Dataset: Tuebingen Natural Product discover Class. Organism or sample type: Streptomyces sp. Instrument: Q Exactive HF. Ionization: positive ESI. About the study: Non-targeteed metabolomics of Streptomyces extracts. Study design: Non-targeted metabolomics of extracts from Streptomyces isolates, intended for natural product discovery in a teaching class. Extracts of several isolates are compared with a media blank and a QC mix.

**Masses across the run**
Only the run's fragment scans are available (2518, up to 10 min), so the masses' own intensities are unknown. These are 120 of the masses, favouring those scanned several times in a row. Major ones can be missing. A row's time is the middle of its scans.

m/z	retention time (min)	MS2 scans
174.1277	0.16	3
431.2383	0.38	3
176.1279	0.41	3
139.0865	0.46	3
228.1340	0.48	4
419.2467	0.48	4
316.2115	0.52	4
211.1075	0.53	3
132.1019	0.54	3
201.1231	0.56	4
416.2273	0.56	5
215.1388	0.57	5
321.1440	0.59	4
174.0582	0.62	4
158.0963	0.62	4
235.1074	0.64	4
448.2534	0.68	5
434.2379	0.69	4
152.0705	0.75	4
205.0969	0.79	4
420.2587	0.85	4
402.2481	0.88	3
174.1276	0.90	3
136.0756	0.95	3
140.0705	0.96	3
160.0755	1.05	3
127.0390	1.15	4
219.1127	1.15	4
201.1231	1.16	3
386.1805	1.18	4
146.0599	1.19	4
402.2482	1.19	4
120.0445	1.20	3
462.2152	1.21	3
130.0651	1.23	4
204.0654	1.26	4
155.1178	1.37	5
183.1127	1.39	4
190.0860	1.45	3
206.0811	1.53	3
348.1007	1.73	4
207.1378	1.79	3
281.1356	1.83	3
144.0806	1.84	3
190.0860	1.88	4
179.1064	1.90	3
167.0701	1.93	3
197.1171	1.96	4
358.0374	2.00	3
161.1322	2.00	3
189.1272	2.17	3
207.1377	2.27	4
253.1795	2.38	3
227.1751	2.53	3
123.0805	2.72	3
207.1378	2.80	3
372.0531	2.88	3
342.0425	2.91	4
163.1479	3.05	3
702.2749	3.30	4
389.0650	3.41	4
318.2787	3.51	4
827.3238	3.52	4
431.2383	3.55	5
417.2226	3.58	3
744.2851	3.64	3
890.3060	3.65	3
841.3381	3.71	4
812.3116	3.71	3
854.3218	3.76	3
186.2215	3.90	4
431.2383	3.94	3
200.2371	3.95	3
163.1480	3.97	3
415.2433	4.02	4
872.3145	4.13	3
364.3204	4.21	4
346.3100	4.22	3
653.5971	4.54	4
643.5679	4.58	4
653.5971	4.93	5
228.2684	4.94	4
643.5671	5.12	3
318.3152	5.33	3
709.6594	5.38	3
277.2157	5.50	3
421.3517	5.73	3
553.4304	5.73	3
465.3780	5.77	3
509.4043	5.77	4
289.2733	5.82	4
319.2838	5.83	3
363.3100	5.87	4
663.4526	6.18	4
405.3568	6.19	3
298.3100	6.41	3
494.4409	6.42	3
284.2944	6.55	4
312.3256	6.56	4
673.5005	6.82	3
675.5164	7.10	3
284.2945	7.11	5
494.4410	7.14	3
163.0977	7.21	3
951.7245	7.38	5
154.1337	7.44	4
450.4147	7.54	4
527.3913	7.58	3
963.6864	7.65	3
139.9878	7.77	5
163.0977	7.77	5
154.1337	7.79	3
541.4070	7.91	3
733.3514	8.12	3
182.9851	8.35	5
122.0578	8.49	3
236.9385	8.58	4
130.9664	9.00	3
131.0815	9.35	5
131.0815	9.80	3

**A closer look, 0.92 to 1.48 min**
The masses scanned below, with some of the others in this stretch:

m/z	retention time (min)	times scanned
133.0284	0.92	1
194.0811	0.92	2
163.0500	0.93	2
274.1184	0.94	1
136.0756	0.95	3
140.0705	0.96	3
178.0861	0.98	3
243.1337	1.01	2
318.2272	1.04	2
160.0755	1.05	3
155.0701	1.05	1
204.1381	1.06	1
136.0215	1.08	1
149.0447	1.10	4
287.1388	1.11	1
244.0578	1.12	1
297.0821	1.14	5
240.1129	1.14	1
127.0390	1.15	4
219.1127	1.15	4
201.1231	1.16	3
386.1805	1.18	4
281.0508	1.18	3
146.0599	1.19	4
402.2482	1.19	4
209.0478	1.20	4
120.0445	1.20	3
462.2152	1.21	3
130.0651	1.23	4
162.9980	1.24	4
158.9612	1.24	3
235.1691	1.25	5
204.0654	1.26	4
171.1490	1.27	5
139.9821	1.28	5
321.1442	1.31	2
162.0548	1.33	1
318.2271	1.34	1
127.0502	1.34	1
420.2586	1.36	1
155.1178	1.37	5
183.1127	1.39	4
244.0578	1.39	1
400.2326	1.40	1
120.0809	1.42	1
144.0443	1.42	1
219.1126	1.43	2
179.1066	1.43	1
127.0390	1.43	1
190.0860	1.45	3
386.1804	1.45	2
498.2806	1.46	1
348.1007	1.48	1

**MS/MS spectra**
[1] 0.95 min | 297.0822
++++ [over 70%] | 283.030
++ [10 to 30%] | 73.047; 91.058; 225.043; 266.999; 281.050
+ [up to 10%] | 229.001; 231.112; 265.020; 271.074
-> Likely iron adduct ion: FeC10H25O4S+. Estimated probability 0.68.

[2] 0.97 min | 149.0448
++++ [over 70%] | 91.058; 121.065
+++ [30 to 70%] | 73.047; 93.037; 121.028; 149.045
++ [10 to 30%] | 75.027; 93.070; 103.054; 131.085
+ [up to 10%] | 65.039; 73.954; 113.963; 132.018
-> No formula scored well. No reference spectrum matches.

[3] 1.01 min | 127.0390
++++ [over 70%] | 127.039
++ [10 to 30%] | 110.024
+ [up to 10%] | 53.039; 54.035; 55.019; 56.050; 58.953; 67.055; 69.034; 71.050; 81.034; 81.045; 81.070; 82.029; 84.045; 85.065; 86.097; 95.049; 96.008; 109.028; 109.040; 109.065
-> Composition C6H7O3+; not identified further.

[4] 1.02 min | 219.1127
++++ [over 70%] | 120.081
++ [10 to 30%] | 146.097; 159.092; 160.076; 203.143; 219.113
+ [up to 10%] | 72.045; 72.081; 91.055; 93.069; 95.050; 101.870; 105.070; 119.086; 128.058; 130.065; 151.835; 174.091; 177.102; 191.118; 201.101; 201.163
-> Likely formula C12H14N2O2 ([M+H]+, ion C12H15N2O2+). Estimated probability 0.86. Class: Carboxylic acids and derivatives.
Assigned peaks: 119.086 = C9H11+ (loss of C3H4N2O2); 120.081 = C8H10N+ (loss of C4H5NO2); 146.097 = C10H12N+ (loss of C2H3NO2); 159.092 = C10H11N2+ (loss of C2H4O2); 160.076 = C10H10NO+ (loss of C2H5NO); 174.091 = C11H12NO+ (loss of CH3NO); 177.102 = C10H13N2O+ (loss of C2H2O); 191.118 = C11H15N2O+ (loss of CO); 201.101 = C12H13N2O+ (loss of H2O); 219.113 = C12H15N2O2+ (precursor)
Structure candidates for C12H14N2O2 [M+H]+, most likely first: Cyclo(L-Phe-Ala), CC1NC(=O)C(Cc2ccccc2)NC1=O, p=0.31; none of these, p=0.69

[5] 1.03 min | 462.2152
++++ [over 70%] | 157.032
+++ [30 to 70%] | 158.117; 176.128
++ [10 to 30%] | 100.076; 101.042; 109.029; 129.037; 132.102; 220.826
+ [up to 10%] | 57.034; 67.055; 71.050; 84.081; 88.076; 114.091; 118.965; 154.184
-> Low-mass fragments fit 158.117 C8H16NO2+, 132.102 C6H14NO2+, 114.091 C6H12NO+, 109.029 C6H5O2+, 100.076 C5H10NO+, 67.055 C5H7+. Formula candidates: C21H36NO8S+ 0.47. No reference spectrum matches.

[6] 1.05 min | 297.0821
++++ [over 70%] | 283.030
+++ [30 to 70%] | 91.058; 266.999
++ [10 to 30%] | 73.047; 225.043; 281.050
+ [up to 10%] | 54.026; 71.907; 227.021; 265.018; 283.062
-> Likely iron adduct ion: FeC10H25O4S+. Estimated probability 0.68.

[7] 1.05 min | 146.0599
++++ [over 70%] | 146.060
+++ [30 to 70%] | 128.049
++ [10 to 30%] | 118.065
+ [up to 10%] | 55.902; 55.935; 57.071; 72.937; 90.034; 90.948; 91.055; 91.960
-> Composition C9H8NO+; not identified further. Estimated probability 1.00.
Assigned peaks: 90.034 = C6H4N+ (loss of C3H4O); 91.055 = C7H7+ (loss of C2HNO); 118.065 = C8H8N+ (loss of CO); 128.049 = C9H6N+ (loss of H2O); 146.060 = C9H8NO+ (precursor)

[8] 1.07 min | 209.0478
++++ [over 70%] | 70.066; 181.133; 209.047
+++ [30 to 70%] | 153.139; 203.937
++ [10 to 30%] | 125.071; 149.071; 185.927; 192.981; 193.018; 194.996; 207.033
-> Reads as inorganic or metal-containing ion. A better scan would help confirm this. Estimated probability 0.78.

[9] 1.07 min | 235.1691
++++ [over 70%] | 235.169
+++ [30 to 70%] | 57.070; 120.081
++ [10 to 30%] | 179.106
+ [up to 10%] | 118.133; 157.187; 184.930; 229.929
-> Losses from the precursor: C4H8 to 179.106. No formula scored well. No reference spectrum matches.

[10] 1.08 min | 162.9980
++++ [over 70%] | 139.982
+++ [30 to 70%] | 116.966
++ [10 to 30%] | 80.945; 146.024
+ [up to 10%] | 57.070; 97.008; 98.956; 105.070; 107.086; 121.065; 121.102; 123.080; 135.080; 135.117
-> Reads as inorganic or metal-containing ion. Estimated probability 0.80.

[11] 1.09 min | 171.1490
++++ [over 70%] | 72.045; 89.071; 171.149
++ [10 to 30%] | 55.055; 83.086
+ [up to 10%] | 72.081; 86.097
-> Likely formula C9H18N2O ([M+H]+, ion C9H19N2O+). Estimated probability 0.90.
Assigned peaks: 55.055 = C4H7+ (loss of C5H12N2O); 72.045 = C3H6NO+ (loss of C6H13N); 83.086 = C6H11+ (loss of C3H8N2O); 89.071 = C3H9N2O+ (loss of C6H10); 171.149 = C9H19N2O+ (precursor)
Structure candidates for C9H18N2O [M+H]+, most likely first: 3-Cyclohexyl-1,1-dimethylurea, CN(C)C(=O)NC1CCCCC1, p=0.28; none of these, p=0.72

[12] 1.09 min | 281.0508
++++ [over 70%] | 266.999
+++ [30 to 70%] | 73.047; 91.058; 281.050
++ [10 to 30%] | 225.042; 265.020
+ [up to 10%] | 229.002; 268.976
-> Reads as siloxane background ion. Estimated probability 0.95.

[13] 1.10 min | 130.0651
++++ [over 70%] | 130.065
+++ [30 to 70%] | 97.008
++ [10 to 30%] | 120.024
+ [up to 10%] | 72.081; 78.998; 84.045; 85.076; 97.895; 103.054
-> Composition C9H8N+; not identified further.

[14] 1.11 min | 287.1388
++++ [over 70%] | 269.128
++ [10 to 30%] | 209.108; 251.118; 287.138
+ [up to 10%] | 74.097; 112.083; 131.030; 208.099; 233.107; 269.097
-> Likely formula C16H18N2O3 ([M+H]+, ion C16H19N2O3+). Estimated probability 0.99. Class: Harmala alkaloids.
Assigned peaks: 74.097 = C4H12N+; 209.108 = C14H13N2+ (loss of C2H6O3); 233.107 = C16H13N2+ (loss of 3 H2O); 251.118 = C16H15N2O+ (loss of 2 H2O); 269.128 = C16H17N2O2+ (loss of H2O); 287.138 = C16H19N2O3+ (precursor)
Structure candidates for C16H18N2O3 [M+H]+, most likely first: OCC(O)C(O)CCc1nccc2c1[nH]c1ccccc12 (in silico), p=0.11; none of these, p=0.89

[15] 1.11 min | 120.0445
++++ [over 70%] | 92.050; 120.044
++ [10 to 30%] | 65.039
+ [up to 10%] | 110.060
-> Likely formula C7H5NO ([M+H]+, ion C7H6NO+). Estimated probability 0.98.
Assigned peaks: 65.039 = C5H5+ (loss of C2HNO); 92.050 = C6H6N+ (loss of CO); 120.044 = C7H6NO+ (precursor)
Structure candidates for C7H5NO [M+H]+, most likely first: 2-Hydroxybenzonitrile, N#Cc1ccccc1O, p=0.41; 4-Hydroxybenzonitrile, N#Cc1ccc(O)cc1, p=0.04; Anthranil, c1ccc2nocc2c1, p=0.03; none of these, p=0.52

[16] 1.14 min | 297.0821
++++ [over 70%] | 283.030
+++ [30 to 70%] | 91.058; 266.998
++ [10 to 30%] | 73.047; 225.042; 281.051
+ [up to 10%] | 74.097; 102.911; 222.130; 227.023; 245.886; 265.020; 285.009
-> Likely iron adduct ion: FeC10H25O4S+. Estimated probability 0.68.

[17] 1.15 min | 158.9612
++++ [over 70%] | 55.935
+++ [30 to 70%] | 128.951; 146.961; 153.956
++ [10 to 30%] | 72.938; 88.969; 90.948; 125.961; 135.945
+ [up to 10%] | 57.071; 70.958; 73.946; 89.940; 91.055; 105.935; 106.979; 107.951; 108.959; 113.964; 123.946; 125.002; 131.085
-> Reads as inorganic or metal-containing ion. Estimated probability 0.80.

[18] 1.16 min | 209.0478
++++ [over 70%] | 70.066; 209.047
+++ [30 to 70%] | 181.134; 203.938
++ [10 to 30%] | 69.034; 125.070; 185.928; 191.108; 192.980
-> Reads as inorganic or metal-containing ion. A better scan would help confirm this. Estimated probability 0.78.

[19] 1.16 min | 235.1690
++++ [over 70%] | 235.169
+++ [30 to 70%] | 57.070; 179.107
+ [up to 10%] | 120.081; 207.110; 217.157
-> Losses from the precursor: C4H8 to 179.107. No formula scored well. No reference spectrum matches.

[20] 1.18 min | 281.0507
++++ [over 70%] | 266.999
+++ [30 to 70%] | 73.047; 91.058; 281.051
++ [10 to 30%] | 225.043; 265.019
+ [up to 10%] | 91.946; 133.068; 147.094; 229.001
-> Reads as siloxane background ion. Estimated probability 0.95.

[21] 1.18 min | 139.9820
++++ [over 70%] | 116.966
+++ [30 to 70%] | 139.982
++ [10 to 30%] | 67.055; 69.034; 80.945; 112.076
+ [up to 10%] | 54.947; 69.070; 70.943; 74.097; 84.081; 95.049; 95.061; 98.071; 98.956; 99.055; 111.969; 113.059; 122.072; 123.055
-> Reads as inorganic or metal-containing ion. A better scan would help confirm this. Estimated probability 0.78.

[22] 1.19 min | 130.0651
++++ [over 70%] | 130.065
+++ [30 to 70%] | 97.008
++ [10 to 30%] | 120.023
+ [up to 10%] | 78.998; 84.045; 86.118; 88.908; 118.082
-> Composition C9H8N+; not identified further.

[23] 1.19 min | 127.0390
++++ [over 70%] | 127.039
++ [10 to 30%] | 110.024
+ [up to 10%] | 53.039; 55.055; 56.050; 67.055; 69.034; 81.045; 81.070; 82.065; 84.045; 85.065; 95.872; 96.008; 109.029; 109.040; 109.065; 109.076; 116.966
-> Composition C6H7O3+; not identified further. A better scan would help confirm this.

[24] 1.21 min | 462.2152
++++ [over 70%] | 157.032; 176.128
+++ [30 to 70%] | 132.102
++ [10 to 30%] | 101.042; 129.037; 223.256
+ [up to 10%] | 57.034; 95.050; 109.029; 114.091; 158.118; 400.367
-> Low-mass fragments fit 158.118 C8H16NO2+, 132.102 C6H14NO2+, 114.091 C6H12NO+, 109.029 C6H5O2+. Formula candidates: C21H36NO8S+ 0.46. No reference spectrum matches.

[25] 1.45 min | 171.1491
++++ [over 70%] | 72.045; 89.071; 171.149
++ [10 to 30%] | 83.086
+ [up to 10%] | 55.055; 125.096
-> Likely formula C9H18N2O ([M+H]+, ion C9H19N2O+). Estimated probability 0.90.
Assigned peaks: 55.055 = C4H7+ (loss of C5H12N2O); 72.045 = C3H6NO+ (loss of C6H13N); 83.086 = C6H11+ (loss of C3H8N2O); 89.071 = C3H9N2O+ (loss of C6H10); 171.149 = C9H19N2O+ (precursor)
Structure candidates for C9H18N2O [M+H]+, most likely first: 3-Cyclohexyl-1,1-dimethylurea, CN(C)C(=O)NC1CCCCC1, p=0.28; none of these, p=0.72

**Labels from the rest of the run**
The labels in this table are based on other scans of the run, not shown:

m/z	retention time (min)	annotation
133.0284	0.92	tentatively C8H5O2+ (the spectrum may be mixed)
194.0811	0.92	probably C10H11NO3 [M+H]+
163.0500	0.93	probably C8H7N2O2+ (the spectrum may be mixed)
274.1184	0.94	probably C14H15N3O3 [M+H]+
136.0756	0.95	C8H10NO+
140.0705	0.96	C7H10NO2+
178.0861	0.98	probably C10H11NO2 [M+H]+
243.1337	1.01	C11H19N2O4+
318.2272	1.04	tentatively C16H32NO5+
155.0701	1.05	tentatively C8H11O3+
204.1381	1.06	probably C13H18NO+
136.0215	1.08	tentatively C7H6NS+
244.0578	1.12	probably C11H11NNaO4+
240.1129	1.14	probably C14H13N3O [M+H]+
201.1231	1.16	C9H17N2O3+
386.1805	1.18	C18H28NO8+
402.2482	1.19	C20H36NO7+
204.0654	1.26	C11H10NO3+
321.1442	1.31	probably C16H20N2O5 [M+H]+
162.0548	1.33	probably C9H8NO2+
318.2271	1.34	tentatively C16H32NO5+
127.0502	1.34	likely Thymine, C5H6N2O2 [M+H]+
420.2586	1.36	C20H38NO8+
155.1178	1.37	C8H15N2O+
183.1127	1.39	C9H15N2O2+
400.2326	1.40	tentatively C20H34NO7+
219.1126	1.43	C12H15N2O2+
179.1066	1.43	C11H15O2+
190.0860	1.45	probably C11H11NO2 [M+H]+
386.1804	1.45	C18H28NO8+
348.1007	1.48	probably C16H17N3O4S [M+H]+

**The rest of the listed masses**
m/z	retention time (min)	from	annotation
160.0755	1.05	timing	probably [M+H-H2O]+ of the molecule that gives 178.0861 (C10H11NO2)
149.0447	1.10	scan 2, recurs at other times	unassigned (perhaps background, or a peak's tail)
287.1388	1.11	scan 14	probably C16H18N2O3 [M+H]+
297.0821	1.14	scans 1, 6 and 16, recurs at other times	probably an iron adduct ion (perhaps background, or a peak's tail)
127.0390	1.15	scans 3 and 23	probably C6H7O3+
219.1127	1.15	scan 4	probably C12H14N2O2 [M+H]+
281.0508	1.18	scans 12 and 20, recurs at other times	probably a siloxane background ion (perhaps background, or a peak's tail)
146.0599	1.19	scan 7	C9H8NO+
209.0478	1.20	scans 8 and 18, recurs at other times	probably an inorganic or metal-containing ion (perhaps background, or a peak's tail)
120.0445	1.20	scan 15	probably C7H5NO [M+H]+
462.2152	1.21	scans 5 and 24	unassigned
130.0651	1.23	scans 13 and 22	probably C9H8N+
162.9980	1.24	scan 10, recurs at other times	probably an inorganic or metal-containing ion (perhaps background, or a peak's tail)
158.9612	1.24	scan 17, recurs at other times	probably an inorganic or metal-containing ion (perhaps background, or a peak's tail)
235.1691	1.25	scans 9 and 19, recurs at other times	unassigned (perhaps background, or a peak's tail)
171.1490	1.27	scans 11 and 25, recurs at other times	probably C9H18N2O [M+H]+ (perhaps background, or a peak's tail)
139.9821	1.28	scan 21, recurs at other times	probably an inorganic or metal-containing ion (perhaps background, or a peak's tail)
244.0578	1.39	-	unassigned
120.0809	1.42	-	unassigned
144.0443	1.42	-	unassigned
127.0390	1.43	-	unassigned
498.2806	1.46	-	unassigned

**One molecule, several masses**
- At 0.98 min, 2 masses probably come from one molecule, C10H11NO2: 178.0861 [M+H]+ and 160.0755 [M+H-H2O]+.